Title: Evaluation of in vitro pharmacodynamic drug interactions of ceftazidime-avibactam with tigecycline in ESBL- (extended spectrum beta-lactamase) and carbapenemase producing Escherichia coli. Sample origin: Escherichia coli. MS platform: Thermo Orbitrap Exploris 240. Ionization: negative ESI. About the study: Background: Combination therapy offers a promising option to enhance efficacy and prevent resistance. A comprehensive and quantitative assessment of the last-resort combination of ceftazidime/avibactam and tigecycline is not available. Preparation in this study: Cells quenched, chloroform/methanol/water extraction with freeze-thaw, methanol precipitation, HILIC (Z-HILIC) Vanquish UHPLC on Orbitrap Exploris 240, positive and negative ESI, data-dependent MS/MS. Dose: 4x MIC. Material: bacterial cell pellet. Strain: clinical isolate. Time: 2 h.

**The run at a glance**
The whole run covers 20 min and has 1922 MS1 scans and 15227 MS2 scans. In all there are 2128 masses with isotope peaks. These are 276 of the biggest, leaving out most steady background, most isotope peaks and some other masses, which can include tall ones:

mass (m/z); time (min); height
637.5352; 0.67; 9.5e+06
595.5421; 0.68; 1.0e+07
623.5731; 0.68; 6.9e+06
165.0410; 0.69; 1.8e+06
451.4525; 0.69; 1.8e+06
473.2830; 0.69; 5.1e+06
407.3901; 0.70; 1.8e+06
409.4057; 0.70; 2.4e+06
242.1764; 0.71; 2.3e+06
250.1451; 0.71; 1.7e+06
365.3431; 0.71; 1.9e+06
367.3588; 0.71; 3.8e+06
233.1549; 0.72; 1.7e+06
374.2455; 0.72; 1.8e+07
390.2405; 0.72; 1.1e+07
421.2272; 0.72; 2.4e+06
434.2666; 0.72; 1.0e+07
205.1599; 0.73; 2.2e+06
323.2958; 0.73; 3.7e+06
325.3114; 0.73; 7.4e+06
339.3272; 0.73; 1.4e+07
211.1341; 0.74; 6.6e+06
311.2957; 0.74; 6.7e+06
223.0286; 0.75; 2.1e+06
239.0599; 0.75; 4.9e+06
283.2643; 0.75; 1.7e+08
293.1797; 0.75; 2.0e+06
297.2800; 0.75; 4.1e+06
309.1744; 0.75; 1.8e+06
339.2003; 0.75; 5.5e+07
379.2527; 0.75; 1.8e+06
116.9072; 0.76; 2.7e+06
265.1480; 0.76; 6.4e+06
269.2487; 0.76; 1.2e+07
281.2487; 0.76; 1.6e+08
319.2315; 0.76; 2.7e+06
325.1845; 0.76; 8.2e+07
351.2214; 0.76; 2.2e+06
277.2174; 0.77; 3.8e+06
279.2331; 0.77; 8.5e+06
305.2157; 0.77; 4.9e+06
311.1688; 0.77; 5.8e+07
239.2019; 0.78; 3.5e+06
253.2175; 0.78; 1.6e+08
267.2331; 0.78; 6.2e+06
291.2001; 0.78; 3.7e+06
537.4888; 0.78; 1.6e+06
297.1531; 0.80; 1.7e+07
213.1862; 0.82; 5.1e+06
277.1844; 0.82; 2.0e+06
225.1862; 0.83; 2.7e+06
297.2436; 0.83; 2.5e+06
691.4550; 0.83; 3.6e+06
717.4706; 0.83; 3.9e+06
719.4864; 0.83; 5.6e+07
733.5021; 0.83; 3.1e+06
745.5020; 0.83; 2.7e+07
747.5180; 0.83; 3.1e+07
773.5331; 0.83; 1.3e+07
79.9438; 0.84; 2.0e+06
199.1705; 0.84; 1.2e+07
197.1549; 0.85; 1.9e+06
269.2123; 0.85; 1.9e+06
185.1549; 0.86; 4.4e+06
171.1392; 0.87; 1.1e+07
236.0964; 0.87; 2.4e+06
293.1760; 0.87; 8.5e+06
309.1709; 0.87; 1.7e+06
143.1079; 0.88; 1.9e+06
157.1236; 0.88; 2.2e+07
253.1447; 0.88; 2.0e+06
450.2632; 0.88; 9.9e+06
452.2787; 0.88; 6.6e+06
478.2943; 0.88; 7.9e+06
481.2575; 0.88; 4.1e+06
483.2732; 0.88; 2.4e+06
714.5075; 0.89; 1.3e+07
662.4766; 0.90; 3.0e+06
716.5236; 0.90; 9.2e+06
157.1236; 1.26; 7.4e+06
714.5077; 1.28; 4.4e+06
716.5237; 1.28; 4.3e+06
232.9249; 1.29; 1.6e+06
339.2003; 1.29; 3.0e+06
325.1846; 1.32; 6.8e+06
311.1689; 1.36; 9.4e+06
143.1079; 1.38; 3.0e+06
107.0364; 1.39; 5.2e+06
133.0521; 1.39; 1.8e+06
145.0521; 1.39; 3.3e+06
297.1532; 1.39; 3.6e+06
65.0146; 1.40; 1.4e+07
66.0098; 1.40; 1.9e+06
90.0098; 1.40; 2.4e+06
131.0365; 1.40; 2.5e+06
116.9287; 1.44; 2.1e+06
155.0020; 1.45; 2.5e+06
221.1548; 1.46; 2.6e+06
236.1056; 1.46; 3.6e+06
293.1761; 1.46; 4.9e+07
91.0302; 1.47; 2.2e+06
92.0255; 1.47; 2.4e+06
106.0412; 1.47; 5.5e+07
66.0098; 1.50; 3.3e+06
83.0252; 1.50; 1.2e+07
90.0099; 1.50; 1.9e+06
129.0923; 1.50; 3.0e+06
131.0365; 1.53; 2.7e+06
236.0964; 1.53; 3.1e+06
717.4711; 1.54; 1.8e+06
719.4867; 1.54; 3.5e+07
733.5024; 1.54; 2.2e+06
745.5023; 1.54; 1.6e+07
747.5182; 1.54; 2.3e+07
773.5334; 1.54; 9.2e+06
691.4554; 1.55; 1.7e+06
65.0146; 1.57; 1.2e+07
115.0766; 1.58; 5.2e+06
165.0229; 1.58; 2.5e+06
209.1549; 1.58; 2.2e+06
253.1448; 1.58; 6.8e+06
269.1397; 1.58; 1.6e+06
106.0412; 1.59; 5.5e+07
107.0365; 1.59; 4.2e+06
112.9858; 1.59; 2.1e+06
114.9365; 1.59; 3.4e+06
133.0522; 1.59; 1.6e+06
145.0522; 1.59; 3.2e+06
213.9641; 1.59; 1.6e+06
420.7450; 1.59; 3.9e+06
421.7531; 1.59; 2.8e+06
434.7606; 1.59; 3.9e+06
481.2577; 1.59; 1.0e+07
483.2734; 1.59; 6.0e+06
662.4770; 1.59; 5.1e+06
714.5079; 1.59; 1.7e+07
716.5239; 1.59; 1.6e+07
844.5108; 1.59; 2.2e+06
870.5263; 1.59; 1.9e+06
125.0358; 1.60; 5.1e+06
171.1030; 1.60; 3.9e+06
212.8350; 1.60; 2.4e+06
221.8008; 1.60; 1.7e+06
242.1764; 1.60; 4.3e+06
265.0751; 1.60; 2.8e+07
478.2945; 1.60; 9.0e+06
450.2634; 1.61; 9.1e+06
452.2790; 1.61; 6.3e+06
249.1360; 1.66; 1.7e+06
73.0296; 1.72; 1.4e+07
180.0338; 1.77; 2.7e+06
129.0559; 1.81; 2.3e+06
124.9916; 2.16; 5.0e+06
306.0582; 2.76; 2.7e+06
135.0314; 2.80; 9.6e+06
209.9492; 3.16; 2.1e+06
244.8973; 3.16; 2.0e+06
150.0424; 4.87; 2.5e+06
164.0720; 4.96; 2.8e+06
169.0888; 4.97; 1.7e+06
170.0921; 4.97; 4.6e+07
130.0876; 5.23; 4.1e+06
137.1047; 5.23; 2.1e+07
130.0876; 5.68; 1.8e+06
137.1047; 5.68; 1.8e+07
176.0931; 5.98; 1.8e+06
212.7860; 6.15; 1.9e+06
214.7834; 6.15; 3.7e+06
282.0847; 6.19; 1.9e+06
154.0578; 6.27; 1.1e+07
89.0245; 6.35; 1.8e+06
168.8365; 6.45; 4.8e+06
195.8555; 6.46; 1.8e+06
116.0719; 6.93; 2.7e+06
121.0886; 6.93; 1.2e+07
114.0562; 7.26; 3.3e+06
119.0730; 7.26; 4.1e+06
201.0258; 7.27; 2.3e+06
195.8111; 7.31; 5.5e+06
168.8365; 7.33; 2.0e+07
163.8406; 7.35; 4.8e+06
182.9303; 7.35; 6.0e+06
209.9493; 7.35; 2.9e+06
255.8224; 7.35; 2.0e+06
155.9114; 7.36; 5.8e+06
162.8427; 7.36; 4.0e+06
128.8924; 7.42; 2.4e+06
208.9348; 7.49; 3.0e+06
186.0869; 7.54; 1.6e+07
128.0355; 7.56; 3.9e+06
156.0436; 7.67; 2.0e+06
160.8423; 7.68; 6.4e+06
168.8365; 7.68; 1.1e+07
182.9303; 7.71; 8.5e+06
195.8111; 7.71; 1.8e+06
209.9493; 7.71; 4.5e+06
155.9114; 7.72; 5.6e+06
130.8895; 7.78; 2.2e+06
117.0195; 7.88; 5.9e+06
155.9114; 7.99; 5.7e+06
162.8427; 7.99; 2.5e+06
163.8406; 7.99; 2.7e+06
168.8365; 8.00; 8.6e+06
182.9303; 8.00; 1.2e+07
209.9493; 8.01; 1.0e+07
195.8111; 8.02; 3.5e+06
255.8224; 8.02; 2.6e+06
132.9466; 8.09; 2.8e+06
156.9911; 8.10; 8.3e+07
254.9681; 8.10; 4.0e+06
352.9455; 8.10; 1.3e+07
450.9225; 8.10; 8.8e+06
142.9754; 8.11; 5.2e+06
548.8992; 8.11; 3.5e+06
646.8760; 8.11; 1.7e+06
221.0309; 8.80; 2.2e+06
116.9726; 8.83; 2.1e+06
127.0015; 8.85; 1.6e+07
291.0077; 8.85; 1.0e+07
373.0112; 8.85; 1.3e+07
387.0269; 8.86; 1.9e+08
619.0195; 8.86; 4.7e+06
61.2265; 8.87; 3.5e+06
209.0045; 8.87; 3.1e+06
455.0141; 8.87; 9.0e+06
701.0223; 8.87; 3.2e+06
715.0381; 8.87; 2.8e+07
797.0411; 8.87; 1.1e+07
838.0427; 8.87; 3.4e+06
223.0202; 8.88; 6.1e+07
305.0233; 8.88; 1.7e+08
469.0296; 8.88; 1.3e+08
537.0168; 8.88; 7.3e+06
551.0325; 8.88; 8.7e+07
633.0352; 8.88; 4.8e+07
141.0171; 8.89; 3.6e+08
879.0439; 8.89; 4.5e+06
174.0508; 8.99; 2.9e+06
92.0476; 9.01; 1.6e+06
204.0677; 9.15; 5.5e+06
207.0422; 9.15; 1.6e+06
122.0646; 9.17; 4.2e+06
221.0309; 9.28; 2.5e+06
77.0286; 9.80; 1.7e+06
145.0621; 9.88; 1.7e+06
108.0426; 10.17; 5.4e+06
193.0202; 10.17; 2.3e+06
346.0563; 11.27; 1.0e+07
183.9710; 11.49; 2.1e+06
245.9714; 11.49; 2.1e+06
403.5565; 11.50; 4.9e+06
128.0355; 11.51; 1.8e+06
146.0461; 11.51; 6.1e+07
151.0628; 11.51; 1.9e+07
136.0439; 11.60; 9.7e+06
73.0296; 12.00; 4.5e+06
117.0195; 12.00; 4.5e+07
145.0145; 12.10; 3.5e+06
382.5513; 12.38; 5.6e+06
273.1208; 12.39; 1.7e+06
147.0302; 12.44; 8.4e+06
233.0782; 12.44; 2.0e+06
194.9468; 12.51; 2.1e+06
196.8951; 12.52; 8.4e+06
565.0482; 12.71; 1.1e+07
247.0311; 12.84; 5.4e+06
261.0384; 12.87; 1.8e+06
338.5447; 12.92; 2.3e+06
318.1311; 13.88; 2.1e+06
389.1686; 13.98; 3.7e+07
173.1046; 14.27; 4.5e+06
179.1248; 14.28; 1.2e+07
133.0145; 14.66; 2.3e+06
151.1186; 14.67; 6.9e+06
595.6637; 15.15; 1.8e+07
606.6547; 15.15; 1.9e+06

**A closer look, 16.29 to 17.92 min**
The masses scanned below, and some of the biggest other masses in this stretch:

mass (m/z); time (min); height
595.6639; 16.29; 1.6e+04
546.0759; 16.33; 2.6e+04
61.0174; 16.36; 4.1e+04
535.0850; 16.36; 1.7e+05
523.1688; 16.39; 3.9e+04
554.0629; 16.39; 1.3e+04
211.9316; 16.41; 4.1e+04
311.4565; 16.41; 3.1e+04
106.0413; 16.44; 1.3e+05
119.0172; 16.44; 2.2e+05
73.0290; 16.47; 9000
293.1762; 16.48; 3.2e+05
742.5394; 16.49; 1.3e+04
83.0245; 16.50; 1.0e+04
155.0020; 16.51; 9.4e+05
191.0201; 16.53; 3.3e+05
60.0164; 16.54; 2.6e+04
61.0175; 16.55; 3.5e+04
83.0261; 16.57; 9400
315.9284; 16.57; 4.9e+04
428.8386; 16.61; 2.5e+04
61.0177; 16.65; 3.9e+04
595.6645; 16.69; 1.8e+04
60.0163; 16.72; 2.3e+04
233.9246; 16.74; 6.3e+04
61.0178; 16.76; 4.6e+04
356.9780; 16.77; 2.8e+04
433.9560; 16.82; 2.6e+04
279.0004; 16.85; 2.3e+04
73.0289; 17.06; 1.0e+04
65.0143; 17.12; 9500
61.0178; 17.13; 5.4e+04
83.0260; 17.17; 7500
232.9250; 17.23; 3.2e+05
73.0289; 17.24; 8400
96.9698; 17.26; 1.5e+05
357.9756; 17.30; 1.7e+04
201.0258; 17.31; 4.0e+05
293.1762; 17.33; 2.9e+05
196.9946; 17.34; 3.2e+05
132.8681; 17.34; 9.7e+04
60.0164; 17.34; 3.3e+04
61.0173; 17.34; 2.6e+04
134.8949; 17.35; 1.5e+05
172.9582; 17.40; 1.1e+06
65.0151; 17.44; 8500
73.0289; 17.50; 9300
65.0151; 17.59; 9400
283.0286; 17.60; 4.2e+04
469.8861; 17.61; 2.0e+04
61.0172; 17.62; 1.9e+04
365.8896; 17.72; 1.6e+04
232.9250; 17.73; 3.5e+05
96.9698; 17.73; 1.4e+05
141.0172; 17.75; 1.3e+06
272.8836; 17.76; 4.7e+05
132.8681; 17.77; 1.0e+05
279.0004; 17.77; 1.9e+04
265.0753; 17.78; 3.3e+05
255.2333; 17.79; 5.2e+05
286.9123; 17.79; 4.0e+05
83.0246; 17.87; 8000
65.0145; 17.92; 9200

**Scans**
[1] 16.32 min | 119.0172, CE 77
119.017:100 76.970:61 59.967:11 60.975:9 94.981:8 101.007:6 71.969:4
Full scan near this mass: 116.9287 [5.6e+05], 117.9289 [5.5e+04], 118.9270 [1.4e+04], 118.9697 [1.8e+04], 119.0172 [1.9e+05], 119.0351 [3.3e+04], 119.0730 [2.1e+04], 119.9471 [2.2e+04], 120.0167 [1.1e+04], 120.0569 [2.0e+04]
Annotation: Tentative composition C4H7O2S-. Likely class: Sulfonyls.
Peaks:
m/z 119.017 C4H7O2S- precursor
m/z 101.007 C4H5OS- (H2O lost)
m/z 76.970 CHO2S- (C3H6 lost)
m/z 60.975 CHOS- (C3H6O lost)

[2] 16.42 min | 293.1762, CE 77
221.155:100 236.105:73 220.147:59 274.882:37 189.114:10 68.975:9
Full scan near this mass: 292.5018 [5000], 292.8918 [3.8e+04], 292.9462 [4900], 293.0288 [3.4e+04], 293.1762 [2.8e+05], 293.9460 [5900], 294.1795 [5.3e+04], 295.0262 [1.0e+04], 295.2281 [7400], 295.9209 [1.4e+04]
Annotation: Level 4: C17H25O4-.
Peaks:
m/z 236.105 C13H16O4-•
m/z 221.155 C14H21O2- (C3H4O2 lost)
m/z 220.147 C14H20O2-•
m/z 189.114 C9H17O4- (C8H8 lost)

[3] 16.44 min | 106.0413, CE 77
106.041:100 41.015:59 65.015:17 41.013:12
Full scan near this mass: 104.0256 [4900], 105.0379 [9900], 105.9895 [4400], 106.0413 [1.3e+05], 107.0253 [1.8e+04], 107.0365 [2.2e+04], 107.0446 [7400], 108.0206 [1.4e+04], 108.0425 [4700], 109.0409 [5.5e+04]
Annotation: Likely formula C5H5N3 ([M-H]-, ion C5H4N3-).
Candidates for C5H5N3 [M-H]-, with the chance of each:
5-methyl-1H-pyrazole-3-carbonitrile, Cc1cc(C#N)n[nH]1: 5%
5-ethynyl-1H-imidazol-2-amine, C#Cc1cnc(N)[nH]1: 5%
2-(1-aminoethylidene)propanedinitrile, CC(N)=C(C#N)C#N: 4%
5-methyl-1H-pyrazole-4-carbonitrile, Cc1[nH]ncc1C#N: 4%
5-methyl-1H-imidazole-4-carbonitrile, Cc1[nH]cnc1C#N: 3%
other: 79%
Peaks:
m/z 106.041 C5H4N3- precursor
m/z 65.015 C3HN2- (C2H3N lost)

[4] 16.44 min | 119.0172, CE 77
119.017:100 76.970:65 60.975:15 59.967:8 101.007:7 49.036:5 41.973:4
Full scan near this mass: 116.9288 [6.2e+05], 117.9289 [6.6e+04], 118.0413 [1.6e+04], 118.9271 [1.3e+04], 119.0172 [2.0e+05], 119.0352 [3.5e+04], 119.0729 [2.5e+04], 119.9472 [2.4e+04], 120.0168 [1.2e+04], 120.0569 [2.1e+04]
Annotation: Tentative composition C4H7O2S-. Likely class: Sulfonyls.
Peaks:
m/z 119.017 C4H7O2S- precursor
m/z 101.007 C4H5OS- (H2O lost)
m/z 76.970 CHO2S- (C3H6 lost)
m/z 60.975 CHOS- (C3H6O lost)

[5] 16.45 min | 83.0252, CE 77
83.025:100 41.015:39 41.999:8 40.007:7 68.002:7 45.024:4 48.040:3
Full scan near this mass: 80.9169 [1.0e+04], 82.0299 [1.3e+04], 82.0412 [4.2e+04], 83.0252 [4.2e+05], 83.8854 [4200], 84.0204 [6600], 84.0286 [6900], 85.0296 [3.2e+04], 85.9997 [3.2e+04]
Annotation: Likely formula C3H4N2O ([M-H]-, ion C3H3N2O-).
Candidates for C3H4N2O [M-H]-, with the chance of each:
N-cyanoacetamide, CC(=O)NC#N: 43%
other: 57%
Peaks:
m/z 83.025 C3H3N2O- precursor
m/z 68.002 C2N2O-•
m/z 41.999 CNO- (C2H3N lost)

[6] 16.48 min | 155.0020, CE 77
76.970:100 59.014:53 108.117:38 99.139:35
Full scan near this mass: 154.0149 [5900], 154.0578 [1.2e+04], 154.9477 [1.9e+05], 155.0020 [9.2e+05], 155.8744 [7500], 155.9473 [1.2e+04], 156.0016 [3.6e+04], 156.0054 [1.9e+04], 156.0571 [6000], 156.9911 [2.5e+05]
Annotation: Ion formula C3H7O5S-; adduct and structure open.
Peaks:
m/z 76.970 CHO2S- (C2H6O3 lost)
m/z 59.014 C2H3O2- (CH4O3S lost)

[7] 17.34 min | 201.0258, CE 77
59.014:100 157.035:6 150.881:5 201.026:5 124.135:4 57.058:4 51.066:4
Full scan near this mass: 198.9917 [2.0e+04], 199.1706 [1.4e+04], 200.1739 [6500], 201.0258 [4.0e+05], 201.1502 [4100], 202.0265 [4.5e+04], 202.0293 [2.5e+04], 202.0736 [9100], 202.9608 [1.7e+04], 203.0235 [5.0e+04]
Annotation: Formula candidates: C5H13O4S2- 0.14. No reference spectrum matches.

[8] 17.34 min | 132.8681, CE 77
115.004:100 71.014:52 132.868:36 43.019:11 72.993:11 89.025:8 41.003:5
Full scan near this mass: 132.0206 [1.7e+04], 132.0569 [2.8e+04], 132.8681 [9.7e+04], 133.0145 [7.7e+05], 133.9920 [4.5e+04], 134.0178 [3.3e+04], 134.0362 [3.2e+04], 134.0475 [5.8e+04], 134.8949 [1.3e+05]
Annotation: No formula scored well. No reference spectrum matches. The spectrum may be mixed.

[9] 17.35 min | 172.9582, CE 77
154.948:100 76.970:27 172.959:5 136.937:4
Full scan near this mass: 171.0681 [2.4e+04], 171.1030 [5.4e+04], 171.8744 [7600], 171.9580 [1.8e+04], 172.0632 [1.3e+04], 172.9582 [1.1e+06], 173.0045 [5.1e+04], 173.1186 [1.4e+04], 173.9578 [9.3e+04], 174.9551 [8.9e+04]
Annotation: Tentative composition C2H5O5S2-. This ion alone may not settle the call.
Peaks:
m/z 172.959 C2H5O5S2- precursor
m/z 154.948 C2H3O4S2- (H2O lost)
m/z 76.970 CHO2S- (CH4O3S lost)

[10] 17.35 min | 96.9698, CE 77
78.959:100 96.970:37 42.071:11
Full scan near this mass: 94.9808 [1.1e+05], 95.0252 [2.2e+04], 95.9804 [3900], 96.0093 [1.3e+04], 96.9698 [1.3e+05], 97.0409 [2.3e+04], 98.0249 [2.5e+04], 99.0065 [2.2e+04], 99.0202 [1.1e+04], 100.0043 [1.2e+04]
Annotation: Tentative composition CH2ClO3-. A better scan would help confirm this.
Candidates for CH3ClO3 [M-H]-, with the chance of each:
chloromethanetriol, OC(O)(O)Cl: 23%
other: 77%
Peaks:
m/z 96.970 CH2ClO3- precursor
m/z 78.959 CClO2- (H2O lost)

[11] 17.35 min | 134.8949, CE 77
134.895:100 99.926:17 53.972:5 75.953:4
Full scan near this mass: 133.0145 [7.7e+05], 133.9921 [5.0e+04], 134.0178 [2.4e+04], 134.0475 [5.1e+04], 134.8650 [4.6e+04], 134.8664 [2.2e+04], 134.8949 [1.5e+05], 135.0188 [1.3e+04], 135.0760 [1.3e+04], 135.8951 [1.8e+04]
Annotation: Reads as inorganic or metal-containing ion. A better scan would help confirm this.

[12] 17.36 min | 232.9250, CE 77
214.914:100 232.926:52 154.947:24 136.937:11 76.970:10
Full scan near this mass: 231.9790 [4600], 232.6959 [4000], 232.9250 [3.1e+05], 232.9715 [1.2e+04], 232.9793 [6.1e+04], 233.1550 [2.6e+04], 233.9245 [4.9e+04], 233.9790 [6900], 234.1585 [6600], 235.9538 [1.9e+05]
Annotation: Reads as inorganic or metal-containing ion.

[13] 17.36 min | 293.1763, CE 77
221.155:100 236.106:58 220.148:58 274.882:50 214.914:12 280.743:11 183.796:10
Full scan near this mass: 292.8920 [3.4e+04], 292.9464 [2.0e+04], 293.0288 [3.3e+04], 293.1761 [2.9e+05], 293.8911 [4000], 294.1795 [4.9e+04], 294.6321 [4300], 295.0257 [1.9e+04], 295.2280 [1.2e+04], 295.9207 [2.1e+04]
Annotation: Formula candidates: C17H25O4- 0.81. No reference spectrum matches.

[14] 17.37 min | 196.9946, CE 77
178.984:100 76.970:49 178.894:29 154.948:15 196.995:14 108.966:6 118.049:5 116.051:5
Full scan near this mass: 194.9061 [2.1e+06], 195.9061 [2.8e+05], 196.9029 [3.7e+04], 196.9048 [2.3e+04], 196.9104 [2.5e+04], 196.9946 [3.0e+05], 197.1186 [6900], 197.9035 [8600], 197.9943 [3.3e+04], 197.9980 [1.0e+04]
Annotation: Reads as inorganic or metal-containing ion.

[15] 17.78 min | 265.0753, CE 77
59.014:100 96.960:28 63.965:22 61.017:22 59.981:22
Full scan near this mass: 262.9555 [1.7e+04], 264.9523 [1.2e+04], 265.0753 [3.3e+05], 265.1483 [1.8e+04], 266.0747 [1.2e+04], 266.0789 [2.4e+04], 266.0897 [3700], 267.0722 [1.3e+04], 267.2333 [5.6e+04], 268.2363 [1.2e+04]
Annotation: Tentative composition C10H17O6S-.
Peaks:
m/z 96.960 HO4S- (C10H16O2 lost)
m/z 59.014 C2H3O2-

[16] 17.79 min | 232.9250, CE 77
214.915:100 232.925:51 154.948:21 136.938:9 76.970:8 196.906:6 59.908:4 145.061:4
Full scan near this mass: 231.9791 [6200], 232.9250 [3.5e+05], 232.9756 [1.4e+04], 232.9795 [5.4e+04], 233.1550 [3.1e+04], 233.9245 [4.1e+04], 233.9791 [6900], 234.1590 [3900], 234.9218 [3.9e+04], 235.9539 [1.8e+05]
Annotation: Reads as inorganic or metal-containing ion.

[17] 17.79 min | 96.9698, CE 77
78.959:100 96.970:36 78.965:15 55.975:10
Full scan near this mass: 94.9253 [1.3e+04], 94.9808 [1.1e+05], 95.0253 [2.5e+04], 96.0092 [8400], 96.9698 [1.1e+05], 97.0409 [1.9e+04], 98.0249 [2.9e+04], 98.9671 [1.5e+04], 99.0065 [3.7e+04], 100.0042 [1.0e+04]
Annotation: Tentative composition CH2ClO3-.
Candidates for CH3ClO3 [M-H]-, with the chance of each:
chloromethanetriol, OC(O)(O)Cl: 37%
other: 63%
Peaks:
m/z 96.970 CH2ClO3- precursor
m/z 78.959 CClO2- (H2O lost)

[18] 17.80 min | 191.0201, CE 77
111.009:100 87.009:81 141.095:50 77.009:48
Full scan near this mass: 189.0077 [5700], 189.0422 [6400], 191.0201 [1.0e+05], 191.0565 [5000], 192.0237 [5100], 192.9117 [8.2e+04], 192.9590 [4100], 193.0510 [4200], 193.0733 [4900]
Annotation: [M-H]- of C6H8O7; probably Citric acid, O=C(O)CC(O)(CC(=O)O)C(=O)O or a near isomer.
Candidates for C6H8O7 [M-H]-, with the chance of each:
Citric acid, O=C(O)CC(O)(CC(=O)O)C(=O)O: 48%
2-(dioxiran-3-ylmethyl)-2-hydroxybutanedioic acid, O=C(O)CC(O)(CC1OO1)C(=O)O: 9%
Glucaro-1,4-lactone, O=C1OC(C(O)C(=O)O)C(O)C1O: 4%
other: 39%
Peaks:
m/z 111.009 C5H3O3- (CH4O4 lost)
m/z 87.009 C3H3O3- (C3H4O4 lost)

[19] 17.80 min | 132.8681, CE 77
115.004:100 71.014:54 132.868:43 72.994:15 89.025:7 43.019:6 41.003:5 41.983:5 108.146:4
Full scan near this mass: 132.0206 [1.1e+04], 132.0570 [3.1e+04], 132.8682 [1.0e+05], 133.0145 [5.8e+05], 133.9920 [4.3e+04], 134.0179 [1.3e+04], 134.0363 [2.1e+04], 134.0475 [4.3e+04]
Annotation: No formula scored well. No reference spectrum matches. The spectrum may be mixed.

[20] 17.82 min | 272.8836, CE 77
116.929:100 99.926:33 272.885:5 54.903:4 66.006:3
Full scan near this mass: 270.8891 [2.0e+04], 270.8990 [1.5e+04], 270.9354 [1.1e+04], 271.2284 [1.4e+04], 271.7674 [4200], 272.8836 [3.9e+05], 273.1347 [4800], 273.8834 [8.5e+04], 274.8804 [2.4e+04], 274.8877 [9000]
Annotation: Reads as inorganic or metal-containing ion.

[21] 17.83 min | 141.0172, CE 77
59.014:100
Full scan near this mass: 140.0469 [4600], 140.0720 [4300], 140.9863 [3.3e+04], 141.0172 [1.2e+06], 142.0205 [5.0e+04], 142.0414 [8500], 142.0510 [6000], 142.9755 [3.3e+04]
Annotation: Tentative composition C4H6NaO4-. This ion alone may not settle the call.
Peaks:
m/z 59.014 C2H3O2- (C2H3NaO2 lost)

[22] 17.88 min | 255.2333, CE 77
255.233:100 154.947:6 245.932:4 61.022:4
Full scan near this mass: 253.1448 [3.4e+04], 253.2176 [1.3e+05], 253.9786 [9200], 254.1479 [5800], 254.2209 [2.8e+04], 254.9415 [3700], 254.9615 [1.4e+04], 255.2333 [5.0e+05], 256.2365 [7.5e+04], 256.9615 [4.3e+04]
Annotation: Ion formula C16H31O2-; adduct and structure open.

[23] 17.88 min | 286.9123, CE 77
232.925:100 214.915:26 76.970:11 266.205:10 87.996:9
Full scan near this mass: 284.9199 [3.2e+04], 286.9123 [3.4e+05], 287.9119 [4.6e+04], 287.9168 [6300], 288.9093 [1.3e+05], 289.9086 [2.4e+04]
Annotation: Reads as inorganic or metal-containing ion. A better scan would help confirm this.

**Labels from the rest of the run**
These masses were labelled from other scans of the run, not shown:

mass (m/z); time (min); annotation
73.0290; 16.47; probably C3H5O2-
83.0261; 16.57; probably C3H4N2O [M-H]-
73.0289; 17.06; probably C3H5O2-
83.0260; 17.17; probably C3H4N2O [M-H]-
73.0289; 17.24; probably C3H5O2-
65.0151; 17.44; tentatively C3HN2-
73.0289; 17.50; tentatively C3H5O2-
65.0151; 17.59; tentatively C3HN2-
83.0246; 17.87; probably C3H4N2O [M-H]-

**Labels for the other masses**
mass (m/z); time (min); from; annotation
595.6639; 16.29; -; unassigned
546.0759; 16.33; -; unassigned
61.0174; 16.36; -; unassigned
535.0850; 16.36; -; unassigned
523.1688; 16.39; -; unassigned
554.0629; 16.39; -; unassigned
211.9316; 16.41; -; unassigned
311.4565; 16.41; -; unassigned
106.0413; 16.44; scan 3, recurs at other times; probably C5H5N3 [M-H]- (perhaps background, or a peak's tail)
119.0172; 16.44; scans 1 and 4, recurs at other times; tentatively C4H7O2S- (perhaps background, or a peak's tail)
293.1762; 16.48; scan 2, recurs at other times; C17H25O4- (perhaps background, or a peak's tail)
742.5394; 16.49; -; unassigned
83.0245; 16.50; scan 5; probably C3H4N2O [M-H]-
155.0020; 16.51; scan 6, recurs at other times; C3H7O5S- (perhaps background, or a peak's tail)
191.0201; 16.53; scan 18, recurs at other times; likely Citric acid or an isomer, C6H8O7 [M-H]- (perhaps background, or a peak's tail)
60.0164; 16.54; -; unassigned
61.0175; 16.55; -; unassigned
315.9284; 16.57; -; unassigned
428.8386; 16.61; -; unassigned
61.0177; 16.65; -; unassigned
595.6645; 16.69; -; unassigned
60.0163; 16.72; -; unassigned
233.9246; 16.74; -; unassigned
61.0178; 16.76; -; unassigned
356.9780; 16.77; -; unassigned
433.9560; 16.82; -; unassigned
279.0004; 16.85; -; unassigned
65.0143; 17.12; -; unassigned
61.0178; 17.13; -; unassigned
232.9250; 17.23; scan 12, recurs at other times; probably an inorganic or metal-containing ion (perhaps background, or a peak's tail)
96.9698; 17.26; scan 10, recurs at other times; tentatively CH2ClO3- (perhaps background, or a peak's tail)
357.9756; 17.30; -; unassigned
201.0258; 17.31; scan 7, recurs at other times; unassigned (perhaps background, or a peak's tail)
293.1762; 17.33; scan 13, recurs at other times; unassigned (perhaps background, or a peak's tail)
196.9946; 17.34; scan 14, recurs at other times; probably an inorganic or metal-containing ion (perhaps background, or a peak's tail)
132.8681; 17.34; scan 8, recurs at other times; unassigned (perhaps background, or a peak's tail)
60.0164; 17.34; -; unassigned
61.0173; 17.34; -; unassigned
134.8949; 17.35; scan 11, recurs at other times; probably an inorganic or metal-containing ion (perhaps background, or a peak's tail)
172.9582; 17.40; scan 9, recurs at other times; tentatively C2H5O5S2- (perhaps background, or a peak's tail)
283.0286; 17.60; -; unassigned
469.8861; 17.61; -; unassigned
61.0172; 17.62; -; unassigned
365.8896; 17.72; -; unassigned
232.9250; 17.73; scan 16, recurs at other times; probably an inorganic or metal-containing ion (perhaps background, or a peak's tail)
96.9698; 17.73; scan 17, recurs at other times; tentatively CH2ClO3- (perhaps background, or a peak's tail)
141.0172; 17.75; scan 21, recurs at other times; tentatively C4H6NaO4- (perhaps background, or a peak's tail)
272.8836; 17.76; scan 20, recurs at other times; probably an inorganic or metal-containing ion (perhaps background, or a peak's tail)
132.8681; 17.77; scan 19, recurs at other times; unassigned (perhaps background, or a peak's tail)
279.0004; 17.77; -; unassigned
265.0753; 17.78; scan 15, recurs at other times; tentatively C10H17O6S- (perhaps background, or a peak's tail)
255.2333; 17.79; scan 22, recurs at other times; probably C16H31O2- (perhaps background, or a peak's tail)
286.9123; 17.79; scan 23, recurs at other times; probably an inorganic or metal-containing ion (perhaps background, or a peak's tail)
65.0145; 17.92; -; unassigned